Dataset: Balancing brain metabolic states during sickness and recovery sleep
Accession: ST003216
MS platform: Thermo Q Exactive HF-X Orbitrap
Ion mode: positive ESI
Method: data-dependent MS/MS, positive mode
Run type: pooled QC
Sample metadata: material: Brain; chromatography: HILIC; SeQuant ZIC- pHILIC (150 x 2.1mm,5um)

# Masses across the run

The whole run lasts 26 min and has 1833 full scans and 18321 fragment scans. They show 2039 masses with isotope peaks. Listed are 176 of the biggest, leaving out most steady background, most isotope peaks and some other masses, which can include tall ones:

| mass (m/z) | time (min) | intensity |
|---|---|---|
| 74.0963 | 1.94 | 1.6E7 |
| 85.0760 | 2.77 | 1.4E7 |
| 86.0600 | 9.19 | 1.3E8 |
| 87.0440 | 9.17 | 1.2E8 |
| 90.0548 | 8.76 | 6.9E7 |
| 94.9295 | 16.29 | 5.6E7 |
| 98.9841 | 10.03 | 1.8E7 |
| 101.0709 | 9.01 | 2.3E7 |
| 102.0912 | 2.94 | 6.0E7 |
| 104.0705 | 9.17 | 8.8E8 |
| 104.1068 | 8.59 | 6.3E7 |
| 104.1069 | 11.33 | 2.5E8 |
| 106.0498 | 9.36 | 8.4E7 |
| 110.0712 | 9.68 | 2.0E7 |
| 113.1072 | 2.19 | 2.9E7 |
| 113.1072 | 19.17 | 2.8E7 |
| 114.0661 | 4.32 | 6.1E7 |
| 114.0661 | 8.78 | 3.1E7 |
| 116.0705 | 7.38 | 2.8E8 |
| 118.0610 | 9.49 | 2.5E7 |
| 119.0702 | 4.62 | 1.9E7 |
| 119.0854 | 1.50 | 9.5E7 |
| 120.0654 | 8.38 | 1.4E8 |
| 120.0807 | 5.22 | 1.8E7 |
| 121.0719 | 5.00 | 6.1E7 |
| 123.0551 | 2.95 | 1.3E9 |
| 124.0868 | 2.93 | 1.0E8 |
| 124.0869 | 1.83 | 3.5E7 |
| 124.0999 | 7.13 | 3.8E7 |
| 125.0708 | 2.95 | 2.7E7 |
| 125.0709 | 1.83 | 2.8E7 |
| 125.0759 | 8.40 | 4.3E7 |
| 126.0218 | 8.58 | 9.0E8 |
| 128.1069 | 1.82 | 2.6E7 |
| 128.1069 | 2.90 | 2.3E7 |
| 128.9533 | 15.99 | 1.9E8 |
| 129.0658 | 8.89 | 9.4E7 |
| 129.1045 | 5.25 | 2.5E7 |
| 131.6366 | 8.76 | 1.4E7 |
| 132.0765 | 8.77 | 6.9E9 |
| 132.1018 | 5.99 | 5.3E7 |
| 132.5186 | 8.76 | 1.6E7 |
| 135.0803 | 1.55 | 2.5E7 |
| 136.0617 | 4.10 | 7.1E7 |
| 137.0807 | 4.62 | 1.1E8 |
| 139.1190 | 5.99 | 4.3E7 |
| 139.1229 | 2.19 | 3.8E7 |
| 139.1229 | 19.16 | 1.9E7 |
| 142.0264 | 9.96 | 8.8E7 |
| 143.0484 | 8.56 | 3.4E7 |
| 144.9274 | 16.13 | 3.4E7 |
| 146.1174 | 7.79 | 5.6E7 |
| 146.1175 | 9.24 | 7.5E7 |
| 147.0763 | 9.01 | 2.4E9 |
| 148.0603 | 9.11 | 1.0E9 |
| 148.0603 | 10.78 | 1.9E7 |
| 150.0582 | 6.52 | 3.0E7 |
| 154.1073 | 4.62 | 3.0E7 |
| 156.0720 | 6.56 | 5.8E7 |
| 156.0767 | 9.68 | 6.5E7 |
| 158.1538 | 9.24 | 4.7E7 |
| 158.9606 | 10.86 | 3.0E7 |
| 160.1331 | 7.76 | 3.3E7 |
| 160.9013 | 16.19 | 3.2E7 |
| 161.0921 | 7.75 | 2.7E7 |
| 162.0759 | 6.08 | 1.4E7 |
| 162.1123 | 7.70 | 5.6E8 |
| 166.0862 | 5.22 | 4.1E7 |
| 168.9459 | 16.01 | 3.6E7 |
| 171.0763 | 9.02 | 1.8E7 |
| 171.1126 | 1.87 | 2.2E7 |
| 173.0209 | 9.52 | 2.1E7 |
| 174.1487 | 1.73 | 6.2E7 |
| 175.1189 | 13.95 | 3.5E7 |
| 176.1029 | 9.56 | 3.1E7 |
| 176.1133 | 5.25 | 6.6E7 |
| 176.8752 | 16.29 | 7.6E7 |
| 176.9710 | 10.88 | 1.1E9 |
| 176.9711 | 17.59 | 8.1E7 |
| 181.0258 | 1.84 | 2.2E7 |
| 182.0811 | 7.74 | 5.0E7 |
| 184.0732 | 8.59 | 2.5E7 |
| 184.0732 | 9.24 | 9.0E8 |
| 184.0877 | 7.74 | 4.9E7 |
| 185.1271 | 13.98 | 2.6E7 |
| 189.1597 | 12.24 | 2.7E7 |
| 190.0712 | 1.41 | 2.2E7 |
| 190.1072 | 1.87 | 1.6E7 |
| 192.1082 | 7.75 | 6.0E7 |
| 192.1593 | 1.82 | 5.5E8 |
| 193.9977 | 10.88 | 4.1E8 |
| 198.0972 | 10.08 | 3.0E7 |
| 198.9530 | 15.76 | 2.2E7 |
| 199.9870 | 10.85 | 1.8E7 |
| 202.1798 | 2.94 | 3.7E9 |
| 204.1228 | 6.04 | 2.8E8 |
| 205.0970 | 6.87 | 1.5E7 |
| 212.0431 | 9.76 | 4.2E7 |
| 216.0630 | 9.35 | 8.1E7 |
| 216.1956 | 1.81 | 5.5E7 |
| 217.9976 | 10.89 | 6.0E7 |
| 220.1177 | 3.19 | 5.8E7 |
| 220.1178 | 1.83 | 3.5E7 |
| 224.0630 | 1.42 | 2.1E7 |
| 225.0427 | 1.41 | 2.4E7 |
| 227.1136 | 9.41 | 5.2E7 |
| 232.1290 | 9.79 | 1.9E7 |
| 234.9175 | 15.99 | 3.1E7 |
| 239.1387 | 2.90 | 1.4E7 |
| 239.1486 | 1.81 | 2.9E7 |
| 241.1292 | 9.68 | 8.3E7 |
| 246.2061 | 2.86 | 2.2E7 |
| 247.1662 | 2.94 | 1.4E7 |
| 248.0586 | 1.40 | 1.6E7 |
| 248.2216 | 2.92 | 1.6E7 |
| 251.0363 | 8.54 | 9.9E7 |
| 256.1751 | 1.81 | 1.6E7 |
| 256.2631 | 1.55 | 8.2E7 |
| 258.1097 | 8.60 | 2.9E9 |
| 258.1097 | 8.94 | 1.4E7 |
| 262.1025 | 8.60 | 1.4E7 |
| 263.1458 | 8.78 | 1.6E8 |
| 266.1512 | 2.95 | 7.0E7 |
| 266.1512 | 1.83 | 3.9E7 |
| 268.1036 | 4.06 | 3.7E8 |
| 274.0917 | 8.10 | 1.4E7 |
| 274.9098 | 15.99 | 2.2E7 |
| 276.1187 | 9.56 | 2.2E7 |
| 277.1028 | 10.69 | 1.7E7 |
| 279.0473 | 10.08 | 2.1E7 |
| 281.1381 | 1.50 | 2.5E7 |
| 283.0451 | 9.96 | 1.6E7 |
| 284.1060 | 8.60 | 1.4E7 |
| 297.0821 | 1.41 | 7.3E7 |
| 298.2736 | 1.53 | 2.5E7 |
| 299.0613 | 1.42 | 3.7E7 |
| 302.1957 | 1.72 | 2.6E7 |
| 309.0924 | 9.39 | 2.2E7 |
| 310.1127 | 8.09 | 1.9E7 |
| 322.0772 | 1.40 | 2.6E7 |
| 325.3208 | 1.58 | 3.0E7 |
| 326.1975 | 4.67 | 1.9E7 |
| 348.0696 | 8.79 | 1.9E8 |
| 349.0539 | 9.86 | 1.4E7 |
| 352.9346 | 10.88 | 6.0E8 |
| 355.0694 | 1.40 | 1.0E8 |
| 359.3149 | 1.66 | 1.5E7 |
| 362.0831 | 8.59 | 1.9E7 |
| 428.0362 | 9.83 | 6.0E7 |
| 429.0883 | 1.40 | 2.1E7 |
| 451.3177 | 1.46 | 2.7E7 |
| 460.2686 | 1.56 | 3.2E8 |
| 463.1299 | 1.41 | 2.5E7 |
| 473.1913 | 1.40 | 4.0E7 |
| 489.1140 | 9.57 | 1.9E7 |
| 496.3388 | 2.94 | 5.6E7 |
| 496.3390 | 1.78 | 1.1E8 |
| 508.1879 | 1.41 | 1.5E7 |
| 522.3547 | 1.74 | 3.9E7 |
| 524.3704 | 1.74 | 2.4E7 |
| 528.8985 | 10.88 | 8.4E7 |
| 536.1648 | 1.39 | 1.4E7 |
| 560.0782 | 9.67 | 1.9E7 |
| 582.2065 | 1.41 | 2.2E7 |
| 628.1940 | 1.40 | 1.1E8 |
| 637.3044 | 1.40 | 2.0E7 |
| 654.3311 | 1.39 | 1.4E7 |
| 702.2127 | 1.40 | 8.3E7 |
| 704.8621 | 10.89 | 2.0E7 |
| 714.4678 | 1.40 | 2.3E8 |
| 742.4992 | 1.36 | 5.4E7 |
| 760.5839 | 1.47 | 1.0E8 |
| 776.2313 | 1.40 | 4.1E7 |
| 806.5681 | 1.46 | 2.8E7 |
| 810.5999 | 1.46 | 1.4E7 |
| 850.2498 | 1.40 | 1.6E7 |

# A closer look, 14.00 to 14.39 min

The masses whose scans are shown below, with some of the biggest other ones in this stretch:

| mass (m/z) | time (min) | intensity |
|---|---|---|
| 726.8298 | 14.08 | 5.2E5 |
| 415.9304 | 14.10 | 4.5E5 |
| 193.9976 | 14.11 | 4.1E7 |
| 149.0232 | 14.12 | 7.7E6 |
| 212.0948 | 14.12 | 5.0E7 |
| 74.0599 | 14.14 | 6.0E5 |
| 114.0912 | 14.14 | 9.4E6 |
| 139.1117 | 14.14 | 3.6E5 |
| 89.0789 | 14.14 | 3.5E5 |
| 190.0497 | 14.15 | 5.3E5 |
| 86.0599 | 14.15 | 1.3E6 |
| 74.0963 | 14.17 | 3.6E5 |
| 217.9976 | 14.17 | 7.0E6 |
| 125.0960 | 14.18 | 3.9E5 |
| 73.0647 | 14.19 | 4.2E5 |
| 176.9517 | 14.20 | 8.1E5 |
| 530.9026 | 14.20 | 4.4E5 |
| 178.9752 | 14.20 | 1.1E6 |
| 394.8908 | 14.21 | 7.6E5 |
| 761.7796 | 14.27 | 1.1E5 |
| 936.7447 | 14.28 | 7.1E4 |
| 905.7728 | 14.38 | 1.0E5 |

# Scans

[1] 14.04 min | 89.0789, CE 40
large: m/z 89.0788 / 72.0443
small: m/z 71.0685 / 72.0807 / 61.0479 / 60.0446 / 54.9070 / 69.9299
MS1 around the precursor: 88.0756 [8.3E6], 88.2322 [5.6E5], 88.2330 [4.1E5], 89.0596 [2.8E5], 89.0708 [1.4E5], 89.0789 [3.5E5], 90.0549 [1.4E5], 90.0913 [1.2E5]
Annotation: Not annotated. The spectrum may be mixed.

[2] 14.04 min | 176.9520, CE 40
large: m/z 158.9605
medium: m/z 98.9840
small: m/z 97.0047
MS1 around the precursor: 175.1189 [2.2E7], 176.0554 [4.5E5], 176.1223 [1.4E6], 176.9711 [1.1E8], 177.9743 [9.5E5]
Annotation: Reads as inorganic or metal-containing ion. Estimated probability 0.80. The spectrum may be mixed.

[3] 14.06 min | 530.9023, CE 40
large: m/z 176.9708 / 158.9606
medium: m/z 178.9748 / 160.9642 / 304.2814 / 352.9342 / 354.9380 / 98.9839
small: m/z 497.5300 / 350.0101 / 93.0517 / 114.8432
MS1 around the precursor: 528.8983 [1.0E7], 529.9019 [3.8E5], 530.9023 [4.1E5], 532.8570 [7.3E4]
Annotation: Reads as inorganic or metal-containing ion. Estimated probability 0.80.

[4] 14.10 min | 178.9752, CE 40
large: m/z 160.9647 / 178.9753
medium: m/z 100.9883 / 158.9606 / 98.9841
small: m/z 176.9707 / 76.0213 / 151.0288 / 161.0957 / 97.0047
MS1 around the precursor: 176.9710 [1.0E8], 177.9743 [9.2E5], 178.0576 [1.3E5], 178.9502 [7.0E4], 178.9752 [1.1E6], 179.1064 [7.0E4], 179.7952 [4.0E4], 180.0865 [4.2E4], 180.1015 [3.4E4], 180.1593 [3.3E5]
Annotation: Reads as inorganic or metal-containing ion. Estimated probability 0.80.

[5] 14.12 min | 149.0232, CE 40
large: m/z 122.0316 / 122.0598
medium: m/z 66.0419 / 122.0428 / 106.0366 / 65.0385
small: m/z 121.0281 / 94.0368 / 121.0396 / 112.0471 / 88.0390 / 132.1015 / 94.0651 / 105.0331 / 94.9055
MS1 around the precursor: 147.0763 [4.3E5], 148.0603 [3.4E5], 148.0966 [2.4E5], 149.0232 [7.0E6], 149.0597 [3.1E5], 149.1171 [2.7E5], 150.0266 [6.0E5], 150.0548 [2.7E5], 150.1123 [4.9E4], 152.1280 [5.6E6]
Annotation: Best ion formula, uncertain: C8H5O3+. Much of the strong signal is not assigned to this ion.

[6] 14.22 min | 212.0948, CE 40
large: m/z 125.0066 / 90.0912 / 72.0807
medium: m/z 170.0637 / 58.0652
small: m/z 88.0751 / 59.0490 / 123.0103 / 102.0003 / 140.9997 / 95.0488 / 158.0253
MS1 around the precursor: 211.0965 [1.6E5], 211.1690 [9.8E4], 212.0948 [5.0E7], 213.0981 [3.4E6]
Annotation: C7H18NO4S+; most likely C7H17NO4S as [M+H]+. No structure assigned. Estimated probability 0.74. Class: Organic sulfonic acids and derivatives.
Peak assignments: 58.0652 C3H8N+; 59.0490 C3H7O+; 72.0807 C4H10N+; 88.0751 C4H10NO+; 90.0912 C4H12NO+; 95.0488 C6H7O+; 102.0003 C3H4NOS+; 123.0103 C3H7O3S+ (loss of C4H11NO)
Possible structures for C7H17NO4S [M+H]+ (probability): C[N+](C)(CCO)CCCS(=O)(=O)[O-], p=0.34; CCN(CCO)CCCS(=O)(=O)O (in silico), p=0.04; something else, p=0.62

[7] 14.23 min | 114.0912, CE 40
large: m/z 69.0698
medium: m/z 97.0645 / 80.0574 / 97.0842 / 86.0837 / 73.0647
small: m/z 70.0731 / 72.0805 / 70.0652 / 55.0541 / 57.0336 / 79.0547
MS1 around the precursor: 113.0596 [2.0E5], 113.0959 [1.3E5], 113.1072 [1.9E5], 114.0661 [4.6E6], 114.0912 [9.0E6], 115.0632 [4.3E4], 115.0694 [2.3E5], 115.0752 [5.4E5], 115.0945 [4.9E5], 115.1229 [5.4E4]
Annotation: C6H12NO+; most likely C6H11NO as [M+H]+. No structure assigned. Estimated probability 0.86.
Peak assignments: 55.0541 C4H7+ (loss of C2H5NO); 57.0336 C3H5O+ (loss of C3H7N); 69.0698 C5H9+ (loss of CH3NO); 70.0652 C4H8N+ (loss of C2H4O); 72.0805 C4H10N+ (loss of C2H2O); 73.0647 C4H9O+ (loss of C2H3N); 79.0547 C6H7+ (loss of H2O + NH3); 97.0645 C6H9O+ (loss of NH3)

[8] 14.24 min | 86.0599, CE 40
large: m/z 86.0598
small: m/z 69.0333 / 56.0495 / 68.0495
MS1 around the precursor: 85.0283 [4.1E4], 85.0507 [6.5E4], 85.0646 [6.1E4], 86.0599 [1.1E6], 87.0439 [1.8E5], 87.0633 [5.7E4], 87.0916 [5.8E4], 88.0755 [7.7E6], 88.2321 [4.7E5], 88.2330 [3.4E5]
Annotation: C4H8NO+; most likely C4H7NO as [M+H]+. No structure assigned. Estimated probability 0.87.
Peak assignments: 56.0495 C3H6N+ (loss of CH2O); 68.0495 C4H6N+ (loss of H2O); 69.0333 C4H5O+ (loss of NH3); 86.0598 C4H8NO+ precursor
Possible structures (probability): 2-Pyrrolidinone, OC1=NCCC1 as [M+H]+, p=0.15; gamma-Aminobutyric acid, NCCCC(=O)O as [M+H-H2O]+, p=0.07; something else, p=0.78

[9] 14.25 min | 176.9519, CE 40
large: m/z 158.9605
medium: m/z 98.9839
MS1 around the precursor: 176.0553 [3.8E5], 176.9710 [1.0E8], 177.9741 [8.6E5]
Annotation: Reads as inorganic or metal-containing ion. Estimated probability 0.80. The spectrum may be mixed.

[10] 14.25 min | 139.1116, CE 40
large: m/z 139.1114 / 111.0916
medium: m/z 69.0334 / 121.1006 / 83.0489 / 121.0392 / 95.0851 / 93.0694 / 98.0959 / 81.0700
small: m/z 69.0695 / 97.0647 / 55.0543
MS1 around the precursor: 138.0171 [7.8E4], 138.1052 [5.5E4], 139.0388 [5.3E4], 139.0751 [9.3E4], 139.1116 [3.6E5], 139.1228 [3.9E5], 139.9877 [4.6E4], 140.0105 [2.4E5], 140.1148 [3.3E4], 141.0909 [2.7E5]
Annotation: Ion formula C9H15O+; adduct and structure open. Estimated probability 1.00. Class: Organooxygen compounds. The spectrum may be mixed.
Peak assignments: 55.0543 C4H7+ (loss of C5H8O); 69.0334 C4H5O+ (loss of C5H10); 69.0695 C5H9+ (loss of C4H6O); 81.0700 C6H9+ (loss of C3H6O); 83.0489 C5H7O+ (loss of C4H8); 93.0694 C7H9+ (loss of C2H6O); 95.0851 C7H11+ (loss of C2H4O); 97.0647 C6H9O+ (loss of C3H6); 121.1006 C9H13+ (loss of H2O); 139.1114 C9H15O+ precursor
Possible structures for C9H14O [M+H]+ (probability): Isophorone, CC1=CC(=O)CC(C)(C)C1, p=0.29; 3,4,5-trimethylcyclohex-2-en-1-one, CC1=CC(=O)CC(C)C1C, p=0.08; 3,6-dimethylcyclohept-2-en-1-one, CC1=CC(=O)CC(C)CC1, p=0.04; 5-ethyl-3-methylcyclohex-2-en-1-one, CCC1CC(=O)C=C(C)C1, p=0.04; something else, p=0.55

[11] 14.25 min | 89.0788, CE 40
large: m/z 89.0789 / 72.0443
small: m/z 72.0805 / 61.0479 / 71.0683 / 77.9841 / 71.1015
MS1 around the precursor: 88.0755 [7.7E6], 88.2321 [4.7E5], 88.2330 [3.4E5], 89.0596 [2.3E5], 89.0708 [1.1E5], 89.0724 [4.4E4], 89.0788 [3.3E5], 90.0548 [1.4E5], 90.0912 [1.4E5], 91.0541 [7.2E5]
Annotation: Not annotated. The spectrum may be mixed.

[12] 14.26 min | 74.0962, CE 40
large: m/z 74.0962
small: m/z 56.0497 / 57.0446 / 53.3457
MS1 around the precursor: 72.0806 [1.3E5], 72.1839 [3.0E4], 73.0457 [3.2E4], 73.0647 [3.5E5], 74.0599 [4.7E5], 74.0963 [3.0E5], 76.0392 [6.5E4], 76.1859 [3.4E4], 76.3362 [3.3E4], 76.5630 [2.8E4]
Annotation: Best ion formula, uncertain: C4H12N+. Possibly formed in the source. The spectrum may be mixed.

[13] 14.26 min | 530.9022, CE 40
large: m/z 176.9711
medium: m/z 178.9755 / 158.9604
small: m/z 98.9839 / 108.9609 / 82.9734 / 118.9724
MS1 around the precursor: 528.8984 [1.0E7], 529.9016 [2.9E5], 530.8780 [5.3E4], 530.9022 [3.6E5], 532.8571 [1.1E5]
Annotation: Reads as inorganic or metal-containing ion. Estimated probability 0.80.

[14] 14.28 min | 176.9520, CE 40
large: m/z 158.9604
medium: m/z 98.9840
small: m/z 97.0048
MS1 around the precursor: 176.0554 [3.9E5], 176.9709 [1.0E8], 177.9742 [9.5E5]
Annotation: Reads as inorganic or metal-containing ion. Estimated probability 0.80. The spectrum may be mixed.

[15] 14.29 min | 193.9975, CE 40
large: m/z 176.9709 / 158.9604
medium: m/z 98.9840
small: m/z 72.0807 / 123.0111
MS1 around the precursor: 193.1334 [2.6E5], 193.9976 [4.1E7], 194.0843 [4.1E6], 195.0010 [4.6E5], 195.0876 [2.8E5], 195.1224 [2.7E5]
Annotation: [M+NH4]+ of CH6O6P2, probably Medronic acid, O=P(O)(O)CP(=O)(O)O. Estimated probability 0.80. Class: Organic phosphonic acids and derivatives.
Peak assignments: 158.9604 CH5O5P2+ (loss of H2O + NH3); 176.9709 CH7O6P2+ (loss of NH3)
Possible structures for CH6O6P2 [M+NH4]+ (probability): Medronic acid, O=P(O)(O)CP(=O)(O)O, p=0.80; something else, p=0.20

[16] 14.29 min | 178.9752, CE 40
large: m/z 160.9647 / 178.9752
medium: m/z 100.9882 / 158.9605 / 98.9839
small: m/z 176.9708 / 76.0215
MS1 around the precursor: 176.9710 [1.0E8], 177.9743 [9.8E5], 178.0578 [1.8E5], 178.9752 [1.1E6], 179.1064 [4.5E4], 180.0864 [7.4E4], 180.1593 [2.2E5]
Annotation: Reads as inorganic or metal-containing ion. Estimated probability 0.80.

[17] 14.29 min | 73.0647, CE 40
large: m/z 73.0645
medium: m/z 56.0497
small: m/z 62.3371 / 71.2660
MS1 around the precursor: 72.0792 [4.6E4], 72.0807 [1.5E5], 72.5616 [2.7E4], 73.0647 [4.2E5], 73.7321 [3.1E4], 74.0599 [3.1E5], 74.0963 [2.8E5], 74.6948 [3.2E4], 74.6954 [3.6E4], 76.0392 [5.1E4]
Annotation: Ion formula C4H9O+; adduct and structure open. This scan alone may not settle the call.

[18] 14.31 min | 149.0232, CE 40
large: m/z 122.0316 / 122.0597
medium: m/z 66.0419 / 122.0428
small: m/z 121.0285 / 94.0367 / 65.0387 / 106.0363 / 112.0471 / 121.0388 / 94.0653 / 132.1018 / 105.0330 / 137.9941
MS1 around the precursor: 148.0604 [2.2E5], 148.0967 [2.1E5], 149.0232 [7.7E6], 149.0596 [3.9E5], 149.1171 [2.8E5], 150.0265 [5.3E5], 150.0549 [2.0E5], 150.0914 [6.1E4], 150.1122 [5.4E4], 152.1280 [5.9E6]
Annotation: Best ion formula, uncertain: C8H5O3+. Much of the strong signal is not assigned to this ion.

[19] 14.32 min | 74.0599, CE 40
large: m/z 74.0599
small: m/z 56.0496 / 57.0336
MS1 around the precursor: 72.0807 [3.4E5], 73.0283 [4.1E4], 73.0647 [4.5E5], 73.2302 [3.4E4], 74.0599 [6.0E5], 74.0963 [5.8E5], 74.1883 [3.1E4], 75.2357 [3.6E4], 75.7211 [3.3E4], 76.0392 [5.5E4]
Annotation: Ion formula C3H8NO+; adduct and structure open. Possibly formed in the source. Estimated probability 1.00. The spectrum may be mixed.
Peak assignments: 56.0496 C3H6N+ (loss of H2O); 57.0336 C3H5O+ (loss of NH3); 74.0599 C3H8NO+ precursor

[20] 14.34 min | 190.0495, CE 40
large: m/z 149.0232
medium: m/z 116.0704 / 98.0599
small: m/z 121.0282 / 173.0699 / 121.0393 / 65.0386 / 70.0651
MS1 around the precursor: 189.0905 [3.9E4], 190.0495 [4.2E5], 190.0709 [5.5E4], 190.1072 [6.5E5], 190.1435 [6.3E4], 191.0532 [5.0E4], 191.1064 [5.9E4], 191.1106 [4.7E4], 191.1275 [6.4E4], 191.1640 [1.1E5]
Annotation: Best ion formula, uncertain: C10H8NO3+. Estimated probability 0.86. The spectrum may be mixed.
Peak assignments: 121.0282 C7H5O2+ (loss of C3H3NO); 149.0232 C8H5O3+ (loss of C2H3N)

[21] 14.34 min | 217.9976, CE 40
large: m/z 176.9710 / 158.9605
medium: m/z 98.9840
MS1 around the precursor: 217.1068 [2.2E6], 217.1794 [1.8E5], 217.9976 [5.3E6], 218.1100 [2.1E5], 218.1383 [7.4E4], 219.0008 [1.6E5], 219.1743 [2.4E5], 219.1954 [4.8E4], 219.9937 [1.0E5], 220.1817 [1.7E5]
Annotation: Best ion formula, uncertain: C3H10NO6P2+. Estimated probability 0.68. Class: Organic phosphonic acids and derivatives.
Peak assignments: 158.9605 CH5O5P2+ (loss of C2H5NO); 176.9710 CH7O6P2+ (loss of C2H3N)

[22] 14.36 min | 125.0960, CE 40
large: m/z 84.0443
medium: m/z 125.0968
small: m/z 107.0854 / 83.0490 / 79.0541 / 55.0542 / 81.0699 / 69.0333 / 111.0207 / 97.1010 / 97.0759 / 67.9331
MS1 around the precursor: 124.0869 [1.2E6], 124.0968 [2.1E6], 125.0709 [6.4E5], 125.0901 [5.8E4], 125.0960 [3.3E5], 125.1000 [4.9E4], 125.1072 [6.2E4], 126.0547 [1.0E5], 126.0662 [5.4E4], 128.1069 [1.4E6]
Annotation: Best ion formula, uncertain: C8H13O+. The spectrum may be mixed.

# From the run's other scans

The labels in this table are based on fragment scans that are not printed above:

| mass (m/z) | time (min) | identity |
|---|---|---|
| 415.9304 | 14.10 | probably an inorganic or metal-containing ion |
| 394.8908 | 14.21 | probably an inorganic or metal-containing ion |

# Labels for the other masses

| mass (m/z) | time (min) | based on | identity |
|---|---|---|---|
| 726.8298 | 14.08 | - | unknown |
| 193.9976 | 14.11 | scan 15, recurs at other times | likely Medronic acid, CH6O6P2 [M+NH4]+ (perhaps background, or a peak's tail) |
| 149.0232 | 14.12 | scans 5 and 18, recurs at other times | tentatively C8H5O3+ (the spectrum may be mixed) (perhaps background, or a peak's tail) |
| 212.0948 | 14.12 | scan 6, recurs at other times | probably C7H17NO4S [M+H]+ (perhaps background, or a peak's tail) |
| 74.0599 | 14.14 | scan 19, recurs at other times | C3H8NO+ (the spectrum may be mixed) (perhaps background, or a peak's tail) |
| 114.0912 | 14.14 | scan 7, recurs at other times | probably C6H11NO [M+H]+ (perhaps background, or a peak's tail) |
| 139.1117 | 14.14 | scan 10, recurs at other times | C9H15O+ (the spectrum may be mixed) (perhaps background, or a peak's tail) |
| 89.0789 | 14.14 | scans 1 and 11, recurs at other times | unknown (perhaps background, or a peak's tail) |
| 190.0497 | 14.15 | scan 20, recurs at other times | tentatively C10H8NO3+ (the spectrum may be mixed) (perhaps background, or a peak's tail) |
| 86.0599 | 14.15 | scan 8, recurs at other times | probably C4H7NO [M+H]+ (perhaps background, or a peak's tail) |
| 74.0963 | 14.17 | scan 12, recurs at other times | tentatively C4H12N+ (the spectrum may be mixed) (perhaps background, or a peak's tail) |
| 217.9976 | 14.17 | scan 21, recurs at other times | tentatively C3H10NO6P2+ (perhaps background, or a peak's tail) |
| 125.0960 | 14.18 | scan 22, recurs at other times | tentatively C8H13O+ (the spectrum may be mixed) (perhaps background, or a peak's tail) |
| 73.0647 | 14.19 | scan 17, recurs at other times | probably C4H9O+ (perhaps background, or a peak's tail) |
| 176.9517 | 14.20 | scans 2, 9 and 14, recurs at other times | probably an inorganic or metal-containing ion (perhaps background, or a peak's tail) |
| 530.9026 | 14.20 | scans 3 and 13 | probably an inorganic or metal-containing ion |
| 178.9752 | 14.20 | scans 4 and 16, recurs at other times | probably an inorganic or metal-containing ion (perhaps background, or a peak's tail) |
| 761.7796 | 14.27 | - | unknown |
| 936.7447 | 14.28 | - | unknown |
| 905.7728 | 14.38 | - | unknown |